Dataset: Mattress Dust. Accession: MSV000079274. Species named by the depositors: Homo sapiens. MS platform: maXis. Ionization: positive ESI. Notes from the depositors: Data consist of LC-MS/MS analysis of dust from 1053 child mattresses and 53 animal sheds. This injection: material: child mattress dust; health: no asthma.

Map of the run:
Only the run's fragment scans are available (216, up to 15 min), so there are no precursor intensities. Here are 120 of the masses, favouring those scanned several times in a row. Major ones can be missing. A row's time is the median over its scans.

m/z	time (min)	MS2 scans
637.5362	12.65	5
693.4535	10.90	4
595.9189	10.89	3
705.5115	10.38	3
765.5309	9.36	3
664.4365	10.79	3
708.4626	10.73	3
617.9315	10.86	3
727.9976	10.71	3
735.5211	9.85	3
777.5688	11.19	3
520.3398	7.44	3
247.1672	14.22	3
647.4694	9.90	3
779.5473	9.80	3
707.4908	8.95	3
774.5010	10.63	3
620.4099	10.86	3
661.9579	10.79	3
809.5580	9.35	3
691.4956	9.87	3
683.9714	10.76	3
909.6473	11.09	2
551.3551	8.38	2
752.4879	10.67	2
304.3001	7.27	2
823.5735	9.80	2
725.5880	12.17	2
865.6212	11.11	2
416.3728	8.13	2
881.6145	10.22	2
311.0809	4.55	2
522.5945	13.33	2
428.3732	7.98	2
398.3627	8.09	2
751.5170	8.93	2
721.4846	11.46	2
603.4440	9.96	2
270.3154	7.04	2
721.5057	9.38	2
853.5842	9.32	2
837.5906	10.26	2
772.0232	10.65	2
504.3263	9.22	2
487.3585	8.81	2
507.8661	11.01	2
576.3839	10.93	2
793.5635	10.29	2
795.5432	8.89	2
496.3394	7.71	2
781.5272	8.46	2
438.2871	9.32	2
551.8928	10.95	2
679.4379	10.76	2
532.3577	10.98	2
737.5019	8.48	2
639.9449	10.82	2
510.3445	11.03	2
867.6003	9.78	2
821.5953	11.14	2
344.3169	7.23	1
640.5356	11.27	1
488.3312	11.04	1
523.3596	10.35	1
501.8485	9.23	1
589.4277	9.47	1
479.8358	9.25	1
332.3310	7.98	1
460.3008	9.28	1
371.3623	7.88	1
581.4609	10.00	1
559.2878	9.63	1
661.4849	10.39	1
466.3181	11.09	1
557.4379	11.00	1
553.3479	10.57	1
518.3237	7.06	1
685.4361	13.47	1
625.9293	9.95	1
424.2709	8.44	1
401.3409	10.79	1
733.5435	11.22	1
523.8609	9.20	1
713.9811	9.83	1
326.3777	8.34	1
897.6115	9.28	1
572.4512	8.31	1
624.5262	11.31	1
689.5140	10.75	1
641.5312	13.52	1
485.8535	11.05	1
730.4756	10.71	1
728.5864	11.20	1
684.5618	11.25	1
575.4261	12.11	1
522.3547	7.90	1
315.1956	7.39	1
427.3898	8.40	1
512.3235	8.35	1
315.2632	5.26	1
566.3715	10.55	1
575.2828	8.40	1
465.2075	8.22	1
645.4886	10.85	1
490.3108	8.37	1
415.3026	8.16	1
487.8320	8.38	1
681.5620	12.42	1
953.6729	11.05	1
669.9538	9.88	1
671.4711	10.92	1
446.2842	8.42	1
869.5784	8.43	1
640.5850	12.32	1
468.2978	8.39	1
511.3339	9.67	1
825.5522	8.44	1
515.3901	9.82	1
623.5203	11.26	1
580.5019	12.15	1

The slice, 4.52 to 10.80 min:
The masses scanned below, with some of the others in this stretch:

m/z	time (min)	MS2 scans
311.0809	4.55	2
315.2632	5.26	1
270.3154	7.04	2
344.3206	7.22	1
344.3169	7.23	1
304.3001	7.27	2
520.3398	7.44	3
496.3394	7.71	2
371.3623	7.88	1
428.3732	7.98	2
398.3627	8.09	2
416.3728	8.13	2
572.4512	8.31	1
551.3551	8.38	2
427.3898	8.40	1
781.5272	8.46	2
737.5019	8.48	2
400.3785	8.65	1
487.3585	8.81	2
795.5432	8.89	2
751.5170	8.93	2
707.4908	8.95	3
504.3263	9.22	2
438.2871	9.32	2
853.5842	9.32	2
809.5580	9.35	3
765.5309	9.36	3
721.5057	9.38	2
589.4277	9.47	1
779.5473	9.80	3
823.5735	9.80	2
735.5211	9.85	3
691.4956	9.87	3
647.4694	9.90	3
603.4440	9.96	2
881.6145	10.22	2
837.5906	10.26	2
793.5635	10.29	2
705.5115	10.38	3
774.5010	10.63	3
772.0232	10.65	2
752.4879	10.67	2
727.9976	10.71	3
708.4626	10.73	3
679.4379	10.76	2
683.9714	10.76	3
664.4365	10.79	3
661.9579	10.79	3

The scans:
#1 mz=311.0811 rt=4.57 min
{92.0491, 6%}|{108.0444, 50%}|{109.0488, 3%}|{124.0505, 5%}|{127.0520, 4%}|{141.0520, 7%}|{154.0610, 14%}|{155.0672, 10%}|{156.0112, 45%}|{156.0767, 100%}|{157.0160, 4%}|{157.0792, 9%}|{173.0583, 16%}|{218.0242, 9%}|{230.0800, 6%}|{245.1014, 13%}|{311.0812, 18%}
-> Likely Sulfadimethoxine, COc1cc(NS(=O)(=O)c2ccc(N)cc2)nc(OC)n1 (C12H14N4O4S, [M+H]+). Confidence 0.79. Class: Benzene and substituted derivatives.
Possible structures for C12H14N4O4S [M+H]+ (probability):
  0.79 Sulfadimethoxine, COc1cc(NS(=O)(=O)c2ccc(N)cc2)nc(OC)n1
  0.09 sulphamoprine, COc1cc(OC)nc(NS(=O)(=O)c2ccc(N)cc2)n1
  0.05 Sulfadoxine, COc1ncnc(NS(=O)(=O)c2ccc(N)cc2)c1OC
  0.07 something else
Annotated peaks:
  92.0491 C6H6N+
  108.0444 C6H6NO+
  124.0505 C5H6N3O+
  127.0520 C5H7N2O2+
  154.0610 C6H8N3O2+
  156.0112 C6H6NO2S+
  156.0767 C6H10N3O2+
  218.0242 C6H8N3O4S+ (C6H7N lost)
  245.1014 C12H13N4O2+ (H2O2S lost)
  311.0812 precursor

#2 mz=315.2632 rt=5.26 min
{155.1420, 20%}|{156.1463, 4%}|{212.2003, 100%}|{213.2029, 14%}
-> [M+H]+ of C17H34N2O3; best candidate, uncertain: 2-[3-(decanoylamino)propyl-dimethylazaniumyl]acetate, CCCCCCCCCC(=O)NCCC[N+](C)(C)CC(=O)[O-]. Confidence 0.54.
Possible structures for C17H34N2O3 [M+H]+ (probability):
  0.54 2-[3-(decanoylamino)propyl-dimethylazaniumyl]acetate, CCCCCCCCCC(=O)NCCC[N+](C)(C)CC(=O)[O-]
  0.46 something else
Annotated peaks:
  155.1420 C10H19O+
  212.2003 C13H26NO+

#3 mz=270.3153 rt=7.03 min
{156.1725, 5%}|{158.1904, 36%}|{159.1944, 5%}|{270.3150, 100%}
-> Likely Dimethyldioctylammonium, CCCCCCCC[N+](C)(C)CCCCCCCC (C18H40N, [M]+). Confidence 0.83. Class: Organonitrogen compounds.
Possible structures for C18H40N [M]+ (probability):
  0.83 Dimethyldioctylammonium, CCCCCCCC[N+](C)(C)CCCCCCCC
  0.17 something else
Annotated peaks:
  158.1904 C10H24N+
  270.3150 precursor

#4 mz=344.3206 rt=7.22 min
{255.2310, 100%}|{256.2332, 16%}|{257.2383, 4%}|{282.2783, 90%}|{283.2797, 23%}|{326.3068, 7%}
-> Tentative composition C20H42NO3+. Confidence 0.74.
Annotated peaks:
  255.2310 C16H31O2+ (C4H11NO lost)
  282.2783 C18H36NO+ (C2H6O2 lost)
  326.3068 C20H40NO2+ (H2O lost)

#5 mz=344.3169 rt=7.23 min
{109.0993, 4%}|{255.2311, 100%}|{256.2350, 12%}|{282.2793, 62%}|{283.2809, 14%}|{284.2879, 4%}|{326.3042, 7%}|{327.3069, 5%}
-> Tentative composition C20H42NO3+. Confidence 0.74.
Annotated peaks:
  255.2311 C16H31O2+ (C4H11NO lost)
  282.2793 C18H36NO+ (C2H6O2 lost)
  326.3042 C20H40NO2+ (H2O lost)

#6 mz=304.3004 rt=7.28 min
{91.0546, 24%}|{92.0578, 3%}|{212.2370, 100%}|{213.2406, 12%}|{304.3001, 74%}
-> [M]+ of C21H38N: Benzododecinium, CCCCCCCCCCCC[N+](C)(C)Cc1ccccc1, or an isomer much like it. Confidence 0.97. Class: Benzene and substituted derivatives.
Annotated peaks:
  91.0546 C7H7+
  212.2370 C14H30N+ (C7H8 lost)
  304.3001 precursor

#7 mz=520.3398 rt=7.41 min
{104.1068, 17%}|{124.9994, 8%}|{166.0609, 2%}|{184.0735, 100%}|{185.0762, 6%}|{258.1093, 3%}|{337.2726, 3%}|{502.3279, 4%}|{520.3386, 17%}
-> Fragments are those of a lysophosphatidylcholine. Mass fits LPC 18:2, C26H50NO7P, as [M+H]+. The chain is known only by its carbons and double bonds.
Annotated peaks:
  104.1068 C5H14NO+
  124.9994 C2H6O4P+
  520.3386 precursor

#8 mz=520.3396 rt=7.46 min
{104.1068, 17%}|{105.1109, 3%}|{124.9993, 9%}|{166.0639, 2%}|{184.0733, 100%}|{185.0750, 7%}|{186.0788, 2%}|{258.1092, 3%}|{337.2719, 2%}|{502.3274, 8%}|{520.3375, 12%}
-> lysophosphatidylcholine; LPC 18:2; C26H50NO7P; [M+H]+. The chain is known only by its carbons and double bonds.
Annotated peaks:
  104.1068 C5H14NO+
  124.9993 C2H6O4P+
  184.0733 C5H15NO4P+
  502.3274 C26H49NO6P+ (H2O lost)
  520.3375 precursor

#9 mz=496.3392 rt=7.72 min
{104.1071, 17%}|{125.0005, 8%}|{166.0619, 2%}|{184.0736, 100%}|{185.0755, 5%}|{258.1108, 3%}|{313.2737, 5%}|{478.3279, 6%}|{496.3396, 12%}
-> [M+H]+ of LPC 16:0, C24H50NO7P (rule-based lipid annotation).
Annotated peaks:
  104.1071 C5H14NO+
  125.0005 C2H6O4P+
  313.2737 C19H37O3+
  478.3279 C24H49NO6P+ (H2O lost)
  496.3396 precursor

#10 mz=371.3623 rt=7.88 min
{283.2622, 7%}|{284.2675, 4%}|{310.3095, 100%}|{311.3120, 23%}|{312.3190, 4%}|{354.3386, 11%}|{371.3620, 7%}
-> C22H47N2O2+; most likely C22H46N2O2 as [M+H]+. No structure assigned. Confidence 0.99.
Annotated peaks:
  283.2622 C18H35O2+ (C4H12N2 lost)
  310.3095 C20H40NO+ (C2H7NO lost)
  354.3386 C22H44NO2+ (NH3 lost)
  371.3620 precursor

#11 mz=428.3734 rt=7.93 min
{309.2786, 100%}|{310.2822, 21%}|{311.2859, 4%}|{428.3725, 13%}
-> [M]+ of C25H50NO4; a weak lead is CCCCCCCCC=CCCCCCCCC(=O)OCC[N+](C)(CCO)CCO or something close to it. Confidence 0.59.
Annotated peaks:
  309.2786 C20H37O2+
  428.3725 precursor

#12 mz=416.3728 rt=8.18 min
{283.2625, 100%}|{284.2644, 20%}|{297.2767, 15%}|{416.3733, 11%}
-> Tentative composition C24H50NO4+. Confidence 0.71.
Annotated peaks:
  283.2625 C18H35O2+
  297.2767 C19H37O2+
  416.3733 precursor

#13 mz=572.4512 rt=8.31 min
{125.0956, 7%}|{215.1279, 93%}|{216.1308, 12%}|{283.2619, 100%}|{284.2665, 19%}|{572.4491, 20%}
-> Tentative composition C32H62NO7+. Confidence 0.67.
Possible structures for C32H62NO7 [M]+ (probability):
  0.14 CCCCCCCCCCCCCCCC(=O)OCC[N+](C)(CCO)CCOC(=O)CCCCCCCC(=O)O (in silico)
  0.86 something else
Annotated peaks:
  125.0956 C8H13O+
  215.1279 C11H19O4+
  283.2619 C18H35O2+
  572.4491 precursor

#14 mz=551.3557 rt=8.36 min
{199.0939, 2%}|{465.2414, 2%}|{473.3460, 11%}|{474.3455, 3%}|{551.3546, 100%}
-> Tentative composition C29H52NaO8+. Confidence 0.62.
Annotated peaks:
  199.0939 C8H16NaO4+
  465.2414 C23H38NaO8+ (C6H14 lost)
  551.3546 precursor

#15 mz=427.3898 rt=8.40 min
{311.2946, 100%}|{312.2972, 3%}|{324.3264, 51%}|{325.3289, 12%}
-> [M+H]+ of C25H50N2O3; a weak lead is carboxymethyl-dimethyl-[3-(octadecanoylamino)propyl]azanium, CCCCCCCCCCCCCCCCCC(=O)NCCC[N+](C)(C)CC(=O)[O-] or something close to it. Confidence 0.53.
Annotated peaks:
  311.2946 C20H39O2+
  324.3264 C21H42NO+

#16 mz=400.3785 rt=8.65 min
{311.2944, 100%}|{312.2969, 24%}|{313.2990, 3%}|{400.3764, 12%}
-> [M]+ of C24H50NO3; a weak lead is 2-hydroxyethyl-dimethyl-(2-octadecanoyloxyethyl)azanium, CCCCCCCCCCCCCCCCCC(=O)OCC[N+](C)(C)CCO or something close to it. Confidence 0.59.
Annotated peaks:
  311.2944 C20H39O2+ (C4H11NO lost)
  400.3764 precursor

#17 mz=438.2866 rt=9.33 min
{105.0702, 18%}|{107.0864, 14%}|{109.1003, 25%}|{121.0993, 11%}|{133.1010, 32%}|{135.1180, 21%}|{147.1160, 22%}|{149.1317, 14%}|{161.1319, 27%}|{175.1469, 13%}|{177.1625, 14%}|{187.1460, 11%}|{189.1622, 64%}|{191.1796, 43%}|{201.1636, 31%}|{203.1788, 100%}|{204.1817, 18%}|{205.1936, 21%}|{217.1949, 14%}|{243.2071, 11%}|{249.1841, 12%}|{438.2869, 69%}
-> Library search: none. Ranked ion formulas (unconfirmed): C24H40NO6+, score 0.48. Low-mass fragments fit 135.1180 C10H15+, 107.0864 C8H11+.

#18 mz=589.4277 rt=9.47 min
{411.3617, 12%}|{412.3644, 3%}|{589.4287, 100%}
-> Tentative composition C32H61O9+. A better scan would help confirm this. Confidence 0.78.
Possible structures for C32H60O9 [M+H]+ (probability):
  0.17 C=C(C)C(=O)OCCOCCOCCOCCOCCOCCOC(=O)CCCCCCCCCCCCCCC
  0.83 something else
Annotated peaks:
  411.3617 C29H47O+
  589.4287 precursor

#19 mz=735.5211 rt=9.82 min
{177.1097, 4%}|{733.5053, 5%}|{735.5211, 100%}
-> Tentative composition C37H76NaO12+. This ion alone may not settle the call.

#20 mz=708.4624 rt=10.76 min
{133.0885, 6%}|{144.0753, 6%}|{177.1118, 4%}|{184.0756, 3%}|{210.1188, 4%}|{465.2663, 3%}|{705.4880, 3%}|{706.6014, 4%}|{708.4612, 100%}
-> Precursor ion composition C39H67NO8P+; no structure assigned.
Annotated peaks:
  184.0756 C12H10NO+
  465.2663 C22H42O8P+
  708.4612 precursor

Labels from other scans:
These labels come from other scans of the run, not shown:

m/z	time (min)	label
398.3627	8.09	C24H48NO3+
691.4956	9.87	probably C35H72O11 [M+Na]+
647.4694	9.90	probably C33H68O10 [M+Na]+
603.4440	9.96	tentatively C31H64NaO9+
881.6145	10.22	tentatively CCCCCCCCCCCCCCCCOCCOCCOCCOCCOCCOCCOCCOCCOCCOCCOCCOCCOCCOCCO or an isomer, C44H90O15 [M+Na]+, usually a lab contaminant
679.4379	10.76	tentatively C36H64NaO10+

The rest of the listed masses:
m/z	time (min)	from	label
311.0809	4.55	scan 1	likely Sulfadimethoxine, C12H14N4O4S [M+H]+, often an added standard
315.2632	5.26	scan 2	tentatively 2-[3-(decanoylamino)propyl-dimethylazaniumyl]acetate, C17H34N2O3 [M+H]+, usually a lab contaminant
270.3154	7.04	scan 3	likely Dimethyldioctylammonium, C18H40N [M]+, usually a lab contaminant
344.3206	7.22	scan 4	tentatively C20H42NO3+
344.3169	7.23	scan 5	tentatively C20H42NO3+
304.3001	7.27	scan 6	Benzododecinium or an isomer, C21H38N [M]+, usually a lab contaminant
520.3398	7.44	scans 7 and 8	LPC 18:2, C26H50NO7P [M+H]+
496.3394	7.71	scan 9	LPC 16:0, C24H50NO7P [M+H]+
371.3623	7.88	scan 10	probably C22H46N2O2 [M+H]+
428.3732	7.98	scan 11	tentatively CCCCCCCCC=CCCCCCCCC(=O)OCC[N+](C)(CCO)CCO or an isomer, C25H50NO4 [M]+, usually a lab contaminant
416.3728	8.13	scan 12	tentatively C24H50NO4+
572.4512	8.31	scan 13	tentatively C32H62NO7+
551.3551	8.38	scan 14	tentatively C29H52NaO8+
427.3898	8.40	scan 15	tentatively carboxymethyl-dimethyl-[3-(octadecanoylamino)propyl]azanium or an isomer, C25H50N2O3 [M+H]+, usually a lab contaminant
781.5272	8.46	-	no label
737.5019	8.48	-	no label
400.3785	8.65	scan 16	tentatively 2-hydroxyethyl-dimethyl-(2-octadecanoyloxyethyl)azanium or an isomer, C24H50NO3 [M]+, usually a lab contaminant
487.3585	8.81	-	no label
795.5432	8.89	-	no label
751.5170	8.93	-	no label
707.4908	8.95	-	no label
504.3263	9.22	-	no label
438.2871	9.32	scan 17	no label
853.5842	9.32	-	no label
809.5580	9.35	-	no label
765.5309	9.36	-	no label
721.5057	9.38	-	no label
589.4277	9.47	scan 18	tentatively C32H61O9+
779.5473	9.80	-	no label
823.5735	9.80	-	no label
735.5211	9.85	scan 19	tentatively C37H76NaO12+
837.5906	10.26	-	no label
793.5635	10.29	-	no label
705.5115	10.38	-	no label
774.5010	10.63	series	likely a PEG-type polymer or detergent, one of a series 44.026 Da apart in neutral mass
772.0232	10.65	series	likely a PEG-type polymer or detergent, one of a series 44.026 Da apart in neutral mass
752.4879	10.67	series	likely a PEG-type polymer or detergent, one of a series 44.026 Da apart in neutral mass
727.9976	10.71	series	likely a PEG-type polymer or detergent, one of a series 44.026 Da apart in neutral mass
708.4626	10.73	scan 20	C39H67NO8P+, in a PEG-type series, so probably a contaminant
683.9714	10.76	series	likely a PEG-type polymer or detergent, one of a series 44.026 Da apart in neutral mass
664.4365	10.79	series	likely a PEG-type polymer or detergent, one of a series 44.026 Da apart in neutral mass
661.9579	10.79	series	likely a PEG-type polymer or detergent, one of a series 44.026 Da apart in neutral mass